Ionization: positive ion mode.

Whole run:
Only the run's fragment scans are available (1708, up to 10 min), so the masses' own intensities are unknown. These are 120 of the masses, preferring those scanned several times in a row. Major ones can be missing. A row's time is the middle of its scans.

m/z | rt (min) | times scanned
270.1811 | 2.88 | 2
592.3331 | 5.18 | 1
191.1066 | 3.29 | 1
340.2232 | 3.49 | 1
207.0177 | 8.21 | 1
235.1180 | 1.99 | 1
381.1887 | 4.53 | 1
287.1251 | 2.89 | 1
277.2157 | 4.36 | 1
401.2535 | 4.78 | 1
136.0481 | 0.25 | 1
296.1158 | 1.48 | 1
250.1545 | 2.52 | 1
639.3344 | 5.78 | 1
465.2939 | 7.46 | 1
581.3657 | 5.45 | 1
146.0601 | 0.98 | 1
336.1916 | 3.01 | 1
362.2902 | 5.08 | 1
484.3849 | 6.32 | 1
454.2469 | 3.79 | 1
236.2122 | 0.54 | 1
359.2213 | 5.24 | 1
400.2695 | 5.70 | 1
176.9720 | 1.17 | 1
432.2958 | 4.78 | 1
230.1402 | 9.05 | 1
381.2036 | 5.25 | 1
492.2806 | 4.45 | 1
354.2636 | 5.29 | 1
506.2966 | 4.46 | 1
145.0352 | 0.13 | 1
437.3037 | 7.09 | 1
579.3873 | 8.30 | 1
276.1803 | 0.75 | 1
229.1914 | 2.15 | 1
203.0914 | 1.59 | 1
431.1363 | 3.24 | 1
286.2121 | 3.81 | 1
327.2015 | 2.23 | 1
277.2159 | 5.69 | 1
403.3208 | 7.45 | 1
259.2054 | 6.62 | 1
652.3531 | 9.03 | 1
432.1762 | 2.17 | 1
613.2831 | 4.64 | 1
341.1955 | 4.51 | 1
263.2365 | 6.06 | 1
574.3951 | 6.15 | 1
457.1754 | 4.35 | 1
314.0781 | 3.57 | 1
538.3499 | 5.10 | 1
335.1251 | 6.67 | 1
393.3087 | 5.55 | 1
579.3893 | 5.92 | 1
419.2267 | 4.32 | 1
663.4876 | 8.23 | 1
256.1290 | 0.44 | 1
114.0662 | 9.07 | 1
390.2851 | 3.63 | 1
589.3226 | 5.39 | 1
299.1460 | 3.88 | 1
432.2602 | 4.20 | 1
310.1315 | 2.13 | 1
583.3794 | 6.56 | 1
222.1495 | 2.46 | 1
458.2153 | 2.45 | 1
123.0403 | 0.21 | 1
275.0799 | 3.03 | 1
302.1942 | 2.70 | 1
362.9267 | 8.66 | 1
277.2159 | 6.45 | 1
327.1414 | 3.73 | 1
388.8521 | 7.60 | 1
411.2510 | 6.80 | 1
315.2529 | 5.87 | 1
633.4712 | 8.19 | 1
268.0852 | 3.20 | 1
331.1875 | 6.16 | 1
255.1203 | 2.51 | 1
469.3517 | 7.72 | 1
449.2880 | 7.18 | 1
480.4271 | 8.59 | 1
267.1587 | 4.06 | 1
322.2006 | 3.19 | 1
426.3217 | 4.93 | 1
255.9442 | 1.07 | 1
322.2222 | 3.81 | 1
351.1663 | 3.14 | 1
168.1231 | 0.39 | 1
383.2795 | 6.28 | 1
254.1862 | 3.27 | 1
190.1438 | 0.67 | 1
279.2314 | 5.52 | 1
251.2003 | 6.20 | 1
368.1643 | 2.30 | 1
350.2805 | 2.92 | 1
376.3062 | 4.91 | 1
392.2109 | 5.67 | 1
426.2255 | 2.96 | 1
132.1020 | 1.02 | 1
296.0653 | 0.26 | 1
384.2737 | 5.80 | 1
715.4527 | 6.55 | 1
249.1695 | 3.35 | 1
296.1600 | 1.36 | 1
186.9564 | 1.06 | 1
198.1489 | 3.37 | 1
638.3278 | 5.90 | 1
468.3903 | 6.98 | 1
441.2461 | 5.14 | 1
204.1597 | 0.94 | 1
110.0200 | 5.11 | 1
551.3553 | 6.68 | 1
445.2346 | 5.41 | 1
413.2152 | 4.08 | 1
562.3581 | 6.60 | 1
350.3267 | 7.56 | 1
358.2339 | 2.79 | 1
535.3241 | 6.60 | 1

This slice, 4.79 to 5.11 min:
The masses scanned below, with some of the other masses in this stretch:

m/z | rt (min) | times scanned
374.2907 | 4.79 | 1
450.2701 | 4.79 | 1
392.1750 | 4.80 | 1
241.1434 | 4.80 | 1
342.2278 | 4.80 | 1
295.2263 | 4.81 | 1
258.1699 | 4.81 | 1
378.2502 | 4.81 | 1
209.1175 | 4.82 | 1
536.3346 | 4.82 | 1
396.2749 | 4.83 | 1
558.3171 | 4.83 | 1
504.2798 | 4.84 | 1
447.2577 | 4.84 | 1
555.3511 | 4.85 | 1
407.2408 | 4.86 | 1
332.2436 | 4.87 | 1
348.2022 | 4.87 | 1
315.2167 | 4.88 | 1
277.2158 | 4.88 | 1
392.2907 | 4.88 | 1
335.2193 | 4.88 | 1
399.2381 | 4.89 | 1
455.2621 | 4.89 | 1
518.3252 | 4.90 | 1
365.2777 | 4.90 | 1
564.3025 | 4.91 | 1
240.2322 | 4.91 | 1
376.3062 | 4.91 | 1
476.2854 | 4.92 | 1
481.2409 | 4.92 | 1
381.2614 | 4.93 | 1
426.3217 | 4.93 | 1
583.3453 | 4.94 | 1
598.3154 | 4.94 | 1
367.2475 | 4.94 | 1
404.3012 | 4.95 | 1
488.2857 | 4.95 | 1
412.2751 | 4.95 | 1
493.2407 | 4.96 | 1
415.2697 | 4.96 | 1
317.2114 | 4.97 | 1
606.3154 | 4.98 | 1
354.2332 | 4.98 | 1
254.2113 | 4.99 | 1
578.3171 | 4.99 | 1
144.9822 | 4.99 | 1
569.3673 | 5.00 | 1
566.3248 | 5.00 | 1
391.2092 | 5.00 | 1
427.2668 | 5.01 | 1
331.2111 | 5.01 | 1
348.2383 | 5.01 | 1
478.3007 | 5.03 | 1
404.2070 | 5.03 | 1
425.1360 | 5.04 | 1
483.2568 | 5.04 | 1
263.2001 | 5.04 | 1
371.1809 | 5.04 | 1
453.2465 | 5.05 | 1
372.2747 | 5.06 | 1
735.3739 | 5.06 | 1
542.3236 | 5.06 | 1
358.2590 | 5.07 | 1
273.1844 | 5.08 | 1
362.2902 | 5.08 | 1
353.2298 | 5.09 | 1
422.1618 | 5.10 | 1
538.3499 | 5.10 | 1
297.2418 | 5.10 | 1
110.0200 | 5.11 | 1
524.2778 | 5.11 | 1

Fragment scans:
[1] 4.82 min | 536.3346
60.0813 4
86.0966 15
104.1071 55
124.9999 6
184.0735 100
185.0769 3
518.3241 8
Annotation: Tentatively the lipid LPC 18:2;O (C26H50NO8P, [M+H]+). (p = 0.95).
Annotated peaks:
  518.3241: C26H49NO7P+ (H2O lost)
  184.0735: C5H15NO4P+
  124.9999: C2H6O4P+
  104.1071: C5H14NO+
  86.0966: C5H12N+

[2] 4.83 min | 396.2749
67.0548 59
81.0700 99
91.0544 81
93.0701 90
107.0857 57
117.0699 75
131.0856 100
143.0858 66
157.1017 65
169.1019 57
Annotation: C22H38NO5+; most likely C22H34O5 as [M+NH4]+. No structure assigned. (p = 0.85).
Annotated peaks:
  169.1019: C13H13+
  157.1017: C12H13+
  143.0858: C11H11+
  131.0856: C10H11+
  117.0699: C9H9+
  107.0857: C8H11+
  93.0701: C7H9+
  91.0544: C7H7+
  81.0700: C6H9+
  67.0548: C5H7+

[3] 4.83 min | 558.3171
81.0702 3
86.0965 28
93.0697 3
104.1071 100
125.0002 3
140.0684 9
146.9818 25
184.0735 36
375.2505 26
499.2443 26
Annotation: Appears at about the same time as scan 1, and the two masses fit one molecule, C26H50NO8P, as [M+H]+ there and [M+Na]+ here. That would make the ion C26H50NNaO8P+.
Annotated peaks:
  499.2443: C23H41NaO8P+ (C3H9N lost)
  375.2505: C21H36NaO4+
  146.9818: C2H5NaO4P+
  140.0684: C5H11NNaO2+
  104.1071: C5H14NO+
  86.0965: C5H12N+

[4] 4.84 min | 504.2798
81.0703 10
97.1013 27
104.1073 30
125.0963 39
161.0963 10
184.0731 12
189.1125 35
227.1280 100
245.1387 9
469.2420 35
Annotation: The ion is C24H42NO10+. (p = 0.97).
Annotated peaks:
  469.2420: C24H37O9+ (H2O + NH3 lost)
  245.1387: C12H21O5+
  227.1280: C12H19O4+
  189.1125: C9H17O4+
  161.0963: C11H13O+
  125.0963: C8H13O+
  97.1013: C7H13+
  81.0703: C6H9+

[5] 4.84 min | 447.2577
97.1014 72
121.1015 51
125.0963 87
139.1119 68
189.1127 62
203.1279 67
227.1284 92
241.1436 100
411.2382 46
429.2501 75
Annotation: Ion formula probably C22H39O9+.
Annotated peaks:
  429.2501: C22H37O8+ (H2O lost)
  411.2382: C22H35O7+ (2 H2O lost)
  241.1436: C13H21O4+
  227.1284: C12H19O4+
  203.1279: C10H19O4+
  189.1127: C9H17O4+
  139.1119: C9H15O+
  125.0963: C8H13O+
  121.1015: C9H13+
  97.1014: C7H13+

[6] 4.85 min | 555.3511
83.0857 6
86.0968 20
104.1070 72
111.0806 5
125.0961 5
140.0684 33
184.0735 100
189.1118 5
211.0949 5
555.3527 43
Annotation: Low-mass fragments fit 104.1070 C5H14NO+, 86.0968 C5H12N+, 83.0857 C6H11+.

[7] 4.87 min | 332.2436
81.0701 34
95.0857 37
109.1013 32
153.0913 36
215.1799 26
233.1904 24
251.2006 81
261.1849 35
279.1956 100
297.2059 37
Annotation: Tentatively 5-oxoheptadecanedioic acid, O=C(O)CCCCCCCCCCCC(=O)CCCC(=O)O or a related isomer (C17H30O5, [M+NH4]+). (p = 0.51). Likely class: Fatty Acyls.
Annotated peaks:
  297.2059: C17H29O4+ (H2O + NH3 lost)
  279.1956: C17H27O3+ (2 H2O + NH3 lost)
  261.1849: C17H25O2+
  251.2006: C16H27O2+
  233.1904: C16H25O+
  215.1799: C16H23+
  153.0913: C9H13O2+
  109.1013: C8H13+
  95.0857: C7H11+
  81.0701: C6H9+

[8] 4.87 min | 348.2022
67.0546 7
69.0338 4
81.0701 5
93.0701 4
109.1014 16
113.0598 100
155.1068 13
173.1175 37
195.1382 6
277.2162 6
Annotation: [M+NH4]+ of C16H26O7; best candidate, uncertain: Tetraethylene glycol dimethacrylate, C=C(C)C(=O)OCCOCCOCCOCCOC(=O)C(=C)C. (p = 0.57).
Annotated peaks:
  195.1382: C12H19O2+
  173.1175: C9H17O3+
  155.1068: C9H15O2+
  113.0598: C6H9O2+
  109.1014: C8H13+
  81.0701: C6H9+
  67.0546: C5H7+
Possible structures for C16H26O7 [M+NH4]+ (probability):
  Tetraethylene glycol dimethacrylate, C=C(C)C(=O)OCCOCCOCCOCCOC(=O)C(=C)C 0.57
  other 0.43

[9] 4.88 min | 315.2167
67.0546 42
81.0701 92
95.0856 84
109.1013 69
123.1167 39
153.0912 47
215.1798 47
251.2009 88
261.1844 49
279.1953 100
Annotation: Elutes with scan 7, and together they fit one molecule, C17H30O5, as [M+NH4]+ there and [M+H]+ here. The ion is then C17H31O5+.
Annotated peaks:
  279.1953: C17H27O3+ (2 H2O lost)
  261.1844: C17H25O2+ (3 H2O lost)
  251.2009: C16H27O2+ (CH2O2 + H2O lost)
  215.1798: C16H23+
  153.0912: C9H13O2+
  123.1167: C9H15+
  109.1013: C8H13+
  95.0856: C7H11+
  81.0701: C6H9+
  67.0546: C5H7+
Possible structures for C17H30O5 [M+H]+ (probability):
  9-oxoheptadecanedioic acid, O=C(O)CCCCCCCC(=O)CCCCCCCC(=O)O 0.20
  O=C(O)CCCCCCCCC(=O)CCCCCCC(=O)O (in silico) 0.04
  other 0.76

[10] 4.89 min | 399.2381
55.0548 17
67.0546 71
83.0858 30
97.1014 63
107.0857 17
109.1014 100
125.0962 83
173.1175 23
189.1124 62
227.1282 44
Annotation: C21H35O7+; most likely C21H34O7 as [M+H]+. No structure assigned. (p = 0.71).
Annotated peaks:
  227.1282: C12H19O4+
  189.1124: C9H17O4+
  173.1175: C9H17O3+
  125.0962: C8H13O+
  109.1014: C8H13+
  107.0857: C8H11+
  97.1014: C7H13+
  83.0858: C6H11+
  67.0546: C5H7+
  55.0548: C4H7+

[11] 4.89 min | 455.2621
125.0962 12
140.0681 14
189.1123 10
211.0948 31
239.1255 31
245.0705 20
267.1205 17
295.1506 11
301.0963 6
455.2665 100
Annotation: Low-mass fragments fit 125.0962 C8H13O+.

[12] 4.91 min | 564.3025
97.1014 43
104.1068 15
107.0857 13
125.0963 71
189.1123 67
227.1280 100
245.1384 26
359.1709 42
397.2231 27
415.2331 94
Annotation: Ion formula probably C26H46NO12+. This spectrum alone may not be enough to confirm it. (p = 0.58).
Annotated peaks:
  415.2331: C21H35O8+
  397.2231: C21H33O7+
  359.1709: C17H27O8+
  245.1384: C12H21O5+
  227.1280: C12H19O4+
  189.1123: C9H17O4+
  125.0963: C8H13O+
  107.0857: C8H11+
  97.1014: C7H13+

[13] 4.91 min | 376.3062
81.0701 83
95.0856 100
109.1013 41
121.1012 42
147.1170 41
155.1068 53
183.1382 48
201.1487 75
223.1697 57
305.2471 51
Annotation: C20H42NO5+; most likely C20H38O5 as [M+NH4]+. No structure assigned. (p = 0.77).
Annotated peaks:
  305.2471: C20H33O2+
  201.1487: C11H21O3+
  183.1382: C11H19O2+
  155.1068: C9H15O2+
  147.1170: C11H15+
  121.1012: C9H13+
  109.1013: C8H13+
  95.0856: C7H11+
  81.0701: C6H9+

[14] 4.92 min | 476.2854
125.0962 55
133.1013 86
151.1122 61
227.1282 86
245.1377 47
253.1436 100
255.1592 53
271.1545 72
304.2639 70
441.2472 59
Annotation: Losses from the precursor: H2O + NH3 to 441.2472. Ranked ion formulas (unconfirmed): C23H42NO9+, score 0.76. Assuming C23H42NO9+: assigned ions: 441.2472 C23H37O8+, 304.2639 C20H34NO+, 271.1545 C14H23O5+, 255.1592 C14H23O4+, 253.1436 C14H21O4+, 245.1377 C12H21O5+, 227.1282 C12H19O4+, 151.1122 C10H15O+, 133.1013 C10H13+, 125.0962 C8H13O+.

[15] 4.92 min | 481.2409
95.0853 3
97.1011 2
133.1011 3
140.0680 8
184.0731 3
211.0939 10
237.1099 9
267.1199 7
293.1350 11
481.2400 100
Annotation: Low-mass fragments fit 133.1011 C10H13+, 97.1011 C7H13+, 95.0853 C7H11+. Ranked ion formulas (unconfirmed): C23H38NaO9+, score 0.32.

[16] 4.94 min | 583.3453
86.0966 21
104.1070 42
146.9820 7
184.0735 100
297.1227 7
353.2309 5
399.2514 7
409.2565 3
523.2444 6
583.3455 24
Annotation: Low-mass fragments fit 104.1070 C5H14NO+, 86.0966 C5H12N+.

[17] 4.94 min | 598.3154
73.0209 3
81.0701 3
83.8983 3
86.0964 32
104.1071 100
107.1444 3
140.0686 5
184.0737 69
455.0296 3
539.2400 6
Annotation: Low-mass fragments fit 104.1071 C5H14NO+, 86.0964 C5H12N+. Ranked ion formulas (unconfirmed): C30H49NO9P+, score 0.27.

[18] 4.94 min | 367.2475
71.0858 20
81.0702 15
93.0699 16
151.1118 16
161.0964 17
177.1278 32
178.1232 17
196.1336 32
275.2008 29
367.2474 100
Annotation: The ion is C21H35O5+. (p = 1.00).
Annotated peaks:
  367.2474: C21H35O5+ (precursor)
  275.2008: C18H27O2+ (C3H8O3 lost)
  177.1278: C12H17O+
  161.0964: C11H13O+
  151.1118: C10H15O+
  93.0699: C7H9+
  81.0702: C6H9+
  71.0858: C5H11+

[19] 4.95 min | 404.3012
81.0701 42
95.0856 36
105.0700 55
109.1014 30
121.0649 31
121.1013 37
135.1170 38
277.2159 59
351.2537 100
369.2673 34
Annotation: C21H42NO6+; most likely C21H38O6 as [M+NH4]+. No structure assigned. (p = 0.96).
Annotated peaks:
  351.2537: C21H35O4+ (2 H2O + NH3 lost)
  277.2159: C18H29O2+
  135.1170: C10H15+
  121.1013: C9H13+
  121.0649: C8H9O+
  109.1014: C8H13+
  105.0700: C8H9+
  95.0856: C7H11+
  81.0701: C6H9+

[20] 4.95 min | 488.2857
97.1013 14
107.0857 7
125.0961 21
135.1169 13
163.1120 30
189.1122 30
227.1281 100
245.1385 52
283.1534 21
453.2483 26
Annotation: Ion formula probably C24H42NO9+. This ion alone may not settle the call. (p = 0.71).
Annotated peaks:
  453.2483: C24H37O8+ (H2O + NH3 lost)
  283.1534: C15H23O5+
  245.1385: C12H21O5+
  227.1281: C12H19O4+
  189.1122: C9H17O4+
  163.1120: C11H15O+
  135.1169: C10H15+
  125.0961: C8H13O+
  107.0857: C8H11+
  97.1013: C7H13+

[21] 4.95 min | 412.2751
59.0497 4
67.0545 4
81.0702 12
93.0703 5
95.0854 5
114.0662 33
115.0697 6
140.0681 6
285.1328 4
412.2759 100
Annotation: Low-mass fragments fit 114.0662 C4H8N3O+, 95.0854 C7H11+, 93.0703 C7H9+, 81.0702 C6H9+, 67.0545 C5H7+, 59.0497 C3H7O+.

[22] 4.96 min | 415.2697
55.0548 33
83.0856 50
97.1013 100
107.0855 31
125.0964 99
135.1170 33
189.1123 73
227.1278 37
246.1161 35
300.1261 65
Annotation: Low-mass fragments fit 135.1170 C10H15+, 125.0964 C8H13O+, 107.0855 C8H11+, 97.1013 C7H13+, 83.0856 C6H11+, 55.0548 C4H7+. Ranked ion formulas (unconfirmed): C22H39O7+, score 0.42.

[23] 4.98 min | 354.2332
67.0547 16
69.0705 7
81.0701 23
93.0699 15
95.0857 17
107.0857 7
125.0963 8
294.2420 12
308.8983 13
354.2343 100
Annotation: Low-mass fragments fit 125.0963 C8H13O+, 107.0857 C8H11+, 95.0857 C7H11+, 93.0699 C7H9+, 81.0701 C6H9+, 69.0705 C5H9+, 67.0547 C5H7+.

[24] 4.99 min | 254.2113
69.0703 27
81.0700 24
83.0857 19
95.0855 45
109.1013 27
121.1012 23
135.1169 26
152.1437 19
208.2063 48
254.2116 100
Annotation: The ion is C15H28NO2+. (p = 0.99).
Annotated peaks:
  254.2116: C15H28NO2+ (precursor)
  208.2063: C14H26N+ (CH2O2 lost)
  152.1437: C10H18N+
  135.1169: C10H15+
  121.1012: C9H13+
  109.1013: C8H13+
  95.0855: C7H11+
  83.0857: C6H11+
  81.0700: C6H9+
  69.0703: C5H9+

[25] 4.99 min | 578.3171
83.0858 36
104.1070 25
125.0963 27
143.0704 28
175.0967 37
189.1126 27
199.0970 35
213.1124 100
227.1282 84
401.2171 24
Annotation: Ion formula probably C27H48NO12+. (p = 0.88).
Annotated peaks:
  401.2171: C20H33O8+
  227.1282: C12H19O4+
  213.1124: C11H17O4+
  199.0970: C10H15O4+
  189.1126: C9H17O4+
  175.0967: C8H15O4+
  143.0704: C7H11O3+
  125.0963: C8H13O+
  83.0858: C6H11+

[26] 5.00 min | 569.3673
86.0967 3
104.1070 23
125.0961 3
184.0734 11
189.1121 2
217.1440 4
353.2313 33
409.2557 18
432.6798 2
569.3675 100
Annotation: Low-mass fragments fit 104.1070 C5H14NO+, 86.0967 C5H12N+.

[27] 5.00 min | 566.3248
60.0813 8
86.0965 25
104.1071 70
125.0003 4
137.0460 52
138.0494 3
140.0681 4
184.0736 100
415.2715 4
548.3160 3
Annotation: Ion formula probably C30H49NO7P+. This ion alone may not settle the call. (p = 0.52).
Annotated peaks:
  184.0736: C5H15NO4P+
  104.1071: C5H14NO+
  86.0965: C5H12N+
  60.0813: C3H10N+

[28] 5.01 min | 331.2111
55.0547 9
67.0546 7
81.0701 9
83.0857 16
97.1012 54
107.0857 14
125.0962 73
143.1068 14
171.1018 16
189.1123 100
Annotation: C17H31O6+; most likely C17H30O6 as [M+H]+. No structure assigned. (p = 0.98).
Annotated peaks:
  189.1123: C9H17O4+
  171.1018: C9H15O3+
  143.1068: C8H15O2+
  125.0962: C8H13O+
  107.0857: C8H11+
  97.1012: C7H13+
  83.0857: C6H11+
  81.0701: C6H9+
  67.0546: C5H7+
  55.0547: C4H7+
Possible structures for C17H30O6 [M+H]+ (probability):
  O=C(O)CCCCCCCOC(=O)CCCCCCCC(=O)O (in silico) 0.10
  other 0.90

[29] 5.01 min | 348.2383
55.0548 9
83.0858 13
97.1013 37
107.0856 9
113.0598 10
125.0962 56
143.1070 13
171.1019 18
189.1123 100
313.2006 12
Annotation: Appears at about the same time as scan 28, and together they fit one molecule, C17H30O6, as [M+H]+ there and [M+NH4]+ here. So this ion is probably C17H34NO6+.
Annotated peaks:
  313.2006: C17H29O5+ (H2O + NH3 lost)
  189.1123: C9H17O4+
  171.1019: C9H15O3+
  143.1070: C8H15O2+
  125.0962: C8H13O+
  113.0598: C6H9O2+
  107.0856: C8H11+
  97.1013: C7H13+
  83.0858: C6H11+
  55.0548: C4H7+

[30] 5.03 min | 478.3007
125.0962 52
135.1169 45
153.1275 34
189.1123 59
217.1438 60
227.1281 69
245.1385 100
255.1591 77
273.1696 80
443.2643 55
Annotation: The ion is C23H44NO9+. (p = 1.00). Likely class: Glycerolipids.
Annotated peaks:
  443.2643: C23H39O8+ (H2O + NH3 lost)
  273.1696: C14H25O5+
  255.1591: C14H23O4+
  245.1385: C12H21O5+
  227.1281: C12H19O4+
  217.1438: C11H21O4+
  189.1123: C9H17O4+
  153.1275: C10H17O+
  135.1169: C10H15+
  125.0962: C8H13O+

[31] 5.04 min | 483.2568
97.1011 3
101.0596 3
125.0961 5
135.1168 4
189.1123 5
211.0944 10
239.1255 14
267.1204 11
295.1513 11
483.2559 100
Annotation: C23H40NaO9+; most likely C23H40O9 as [M+Na]+. No structure assigned. (p = 0.95).
Annotated peaks:
  483.2559: C23H40NaO9+ (precursor)
  295.1513: C14H24NaO5+
  267.1204: C12H20NaO5+
  239.1255: C11H20NaO4+
  211.0944: C9H16NaO4+
  189.1123: C9H17O4+
  135.1168: C10H15+
  125.0961: C8H13O+
  101.0596: C5H9O2+
  97.1011: C7H13+
Possible structures for C23H40O9 [M+Na]+ (probability):
  CCOC(=O)CCCCCCCC(=O)OCC(CO)OC(=O)CCCCCCCC(=O)O (in silico) 0.07
  CCOC(=O)CCCCCCCC(=O)OCC(O)COC(=O)CCCCCCCC(=O)O (in silico) 0.03
  other 0.90

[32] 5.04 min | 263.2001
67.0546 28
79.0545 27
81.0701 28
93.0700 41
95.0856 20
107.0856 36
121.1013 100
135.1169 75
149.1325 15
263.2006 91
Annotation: Tentatively the lipid FA 17:3;O (C17H28O3, [M+H-H2O]+). (p = 0.57).
Annotated peaks:
  263.2006: C17H27O2+ (precursor)
  149.1325: C11H17+
  135.1169: C10H15+
  121.1013: C9H13+
  107.0856: C8H11+
  95.0856: C7H11+
  93.0700: C7H9+
  81.0701: C6H9+
  79.0545: C6H7+
  67.0546: C5H7+

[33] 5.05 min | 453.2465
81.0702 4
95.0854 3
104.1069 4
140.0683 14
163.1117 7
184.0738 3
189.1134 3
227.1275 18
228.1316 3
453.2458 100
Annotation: Possibly a dimer of the ion at 227.1275. Low-mass fragments fit 104.1069 C5H14NO+, 95.0854 C7H11+, 81.0702 C6H9+.

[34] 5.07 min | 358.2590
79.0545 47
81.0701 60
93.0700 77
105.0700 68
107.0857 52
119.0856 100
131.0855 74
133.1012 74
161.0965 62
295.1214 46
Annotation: Ion formula probably C19H36NO5+. (p = 0.62).
Annotated peaks:
  161.0965: C11H13O+
  133.1012: C10H13+
  131.0855: C10H11+
  119.0856: C9H11+
  107.0857: C8H11+
  105.0700: C8H9+
  93.0700: C7H9+
  81.0701: C6H9+
  79.0545: C6H7+

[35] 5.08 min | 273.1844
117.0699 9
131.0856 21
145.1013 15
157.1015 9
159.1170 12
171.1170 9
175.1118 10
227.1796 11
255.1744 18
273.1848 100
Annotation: The ion is C18H25O2+. (p = 0.99).
Annotated peaks:
  273.1848: C18H25O2+ (precursor)
  255.1744: C18H23O+ (H2O lost)
  227.1796: C17H23+ (CH2O2 lost)
  175.1118: C12H15O+ (C6H10O lost)
  171.1170: C13H15+
  159.1170: C12H15+
  157.1015: C12H13+
  145.1013: C11H13+
  131.0856: C10H11+
  117.0699: C9H9+

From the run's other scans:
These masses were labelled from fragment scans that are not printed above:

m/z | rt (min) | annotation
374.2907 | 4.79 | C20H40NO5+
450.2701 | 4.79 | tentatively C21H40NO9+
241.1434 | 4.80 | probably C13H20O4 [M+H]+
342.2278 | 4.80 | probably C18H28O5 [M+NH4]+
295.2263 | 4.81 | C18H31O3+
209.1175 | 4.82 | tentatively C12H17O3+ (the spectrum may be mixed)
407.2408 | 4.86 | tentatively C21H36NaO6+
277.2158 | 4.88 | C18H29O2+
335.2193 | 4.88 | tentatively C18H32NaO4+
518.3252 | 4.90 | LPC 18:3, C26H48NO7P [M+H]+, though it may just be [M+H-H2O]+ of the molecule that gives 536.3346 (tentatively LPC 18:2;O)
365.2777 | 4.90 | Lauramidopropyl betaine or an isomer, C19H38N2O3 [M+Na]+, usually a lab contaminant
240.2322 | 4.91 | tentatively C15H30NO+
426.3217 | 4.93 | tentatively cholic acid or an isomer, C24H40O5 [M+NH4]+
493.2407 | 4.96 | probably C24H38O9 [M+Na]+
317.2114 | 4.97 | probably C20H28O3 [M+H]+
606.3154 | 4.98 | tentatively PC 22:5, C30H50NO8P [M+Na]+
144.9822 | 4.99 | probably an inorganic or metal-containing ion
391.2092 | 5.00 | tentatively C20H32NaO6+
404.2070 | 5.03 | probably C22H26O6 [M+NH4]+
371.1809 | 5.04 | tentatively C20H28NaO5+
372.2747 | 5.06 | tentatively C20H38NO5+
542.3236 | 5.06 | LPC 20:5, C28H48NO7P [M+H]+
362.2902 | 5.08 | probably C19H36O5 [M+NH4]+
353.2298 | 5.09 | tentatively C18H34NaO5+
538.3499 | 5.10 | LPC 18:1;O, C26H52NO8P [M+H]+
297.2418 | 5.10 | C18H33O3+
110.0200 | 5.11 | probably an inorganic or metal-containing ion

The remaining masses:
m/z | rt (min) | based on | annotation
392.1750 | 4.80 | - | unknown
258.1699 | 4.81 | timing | probably [M+NH4]+ of the molecule that gives 241.1434 (C13H20O4)
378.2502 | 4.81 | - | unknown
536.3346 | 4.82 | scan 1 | tentatively LPC 18:2;O, C26H50NO8P [M+H]+
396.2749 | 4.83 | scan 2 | probably C22H34O5 [M+NH4]+
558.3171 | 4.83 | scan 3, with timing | probably [M+Na]+ of the molecule that gives 536.3346 (tentatively LPC 18:2;O)
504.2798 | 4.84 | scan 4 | C24H42NO10+
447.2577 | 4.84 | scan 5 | tentatively C22H39O9+
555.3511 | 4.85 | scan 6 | unknown
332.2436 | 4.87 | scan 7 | tentatively 5-oxoheptadecanedioic acid or an isomer, C17H30O5 [M+NH4]+
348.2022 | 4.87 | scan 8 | tentatively Tetraethylene glycol dimethacrylate, C16H26O7 [M+NH4]+, usually a lab contaminant
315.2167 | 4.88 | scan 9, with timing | probably [M+H]+ of the molecule that gives 332.2436 (tentatively 5-oxoheptadecanedioic acid or an isomer)
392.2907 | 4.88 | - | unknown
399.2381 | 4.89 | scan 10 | probably C21H34O7 [M+H]+
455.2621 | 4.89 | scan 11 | unknown
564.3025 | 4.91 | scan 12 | tentatively C26H46NO12+
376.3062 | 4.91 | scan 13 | probably C20H38O5 [M+NH4]+
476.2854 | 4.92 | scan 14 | unknown
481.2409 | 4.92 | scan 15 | unknown
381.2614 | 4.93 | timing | probably [M+Na]+ of the molecule that gives 376.3062 (C20H38O5)
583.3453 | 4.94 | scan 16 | unknown
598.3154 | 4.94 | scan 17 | unknown
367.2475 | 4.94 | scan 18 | C21H35O5+
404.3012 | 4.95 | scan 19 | probably C21H38O6 [M+NH4]+
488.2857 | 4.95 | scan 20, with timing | probably [M+NH4]+ of the molecule that gives 493.2407 (C24H38O9)
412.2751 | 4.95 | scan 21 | unknown
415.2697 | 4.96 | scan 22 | unknown
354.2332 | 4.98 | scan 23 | unknown
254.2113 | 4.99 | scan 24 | C15H28NO2+
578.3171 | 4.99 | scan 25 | tentatively C27H48NO12+
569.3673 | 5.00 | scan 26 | unknown
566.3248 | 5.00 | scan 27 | tentatively C30H49NO7P+
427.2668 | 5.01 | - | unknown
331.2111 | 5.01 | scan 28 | probably C17H30O6 [M+H]+
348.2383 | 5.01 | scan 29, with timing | probably [M+NH4]+ of the molecule that gives 331.2111 (C17H30O6)
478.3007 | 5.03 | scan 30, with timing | probably [M+NH4]+ of the molecule that gives 483.2568 (C23H40O9)
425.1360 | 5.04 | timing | probably [M+K]+ of the molecule that gives 404.2070 (C22H26O6)
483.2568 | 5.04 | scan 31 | probably C23H40O9 [M+Na]+
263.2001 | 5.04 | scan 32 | tentatively FA 17:3;O, C17H28O3 [M+H-H2O]+
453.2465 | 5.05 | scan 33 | unknown
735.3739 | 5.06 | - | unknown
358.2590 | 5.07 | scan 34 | tentatively C19H36NO5+
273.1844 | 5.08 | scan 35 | C18H25O2+
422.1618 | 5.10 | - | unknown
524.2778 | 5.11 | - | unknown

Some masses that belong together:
- At 4.80 min, 2 masses probably come from one molecule, C13H20O4: 241.1434 [M+H]+ and 258.1699 [M+NH4]+.
- At 4.82 min, 2 masses probably come from one molecule, tentatively LPC 18:2;O (C26H50NO8P): 536.3346 [M+H]+ and 558.3171 [M+Na]+.
- At 4.87 min, 2 masses probably come from one molecule, tentatively 5-oxoheptadecanedioic acid or an isomer (C17H30O5): 332.2436 [M+NH4]+ and 315.2167 [M+H]+.
- At 4.91 min, 2 masses probably come from one molecule, C20H38O5: 376.3062 [M+NH4]+ and 381.2614 [M+Na]+.
- At 4.96 min, 2 masses probably come from one molecule, C24H38O9: 493.2407 [M+Na]+ and 488.2857 [M+NH4]+.
- At 5.01 min, 2 masses probably come from one molecule, C17H30O6: 331.2111 [M+H]+ and 348.2383 [M+NH4]+.
- At 5.03 min, 2 masses probably come from one molecule, C22H26O6: 404.2070 [M+NH4]+ and 425.1360 [M+K]+.
- At 5.04 min, 2 masses probably come from one molecule, C23H40O9: 483.2568 [M+Na]+ and 478.3007 [M+NH4]+.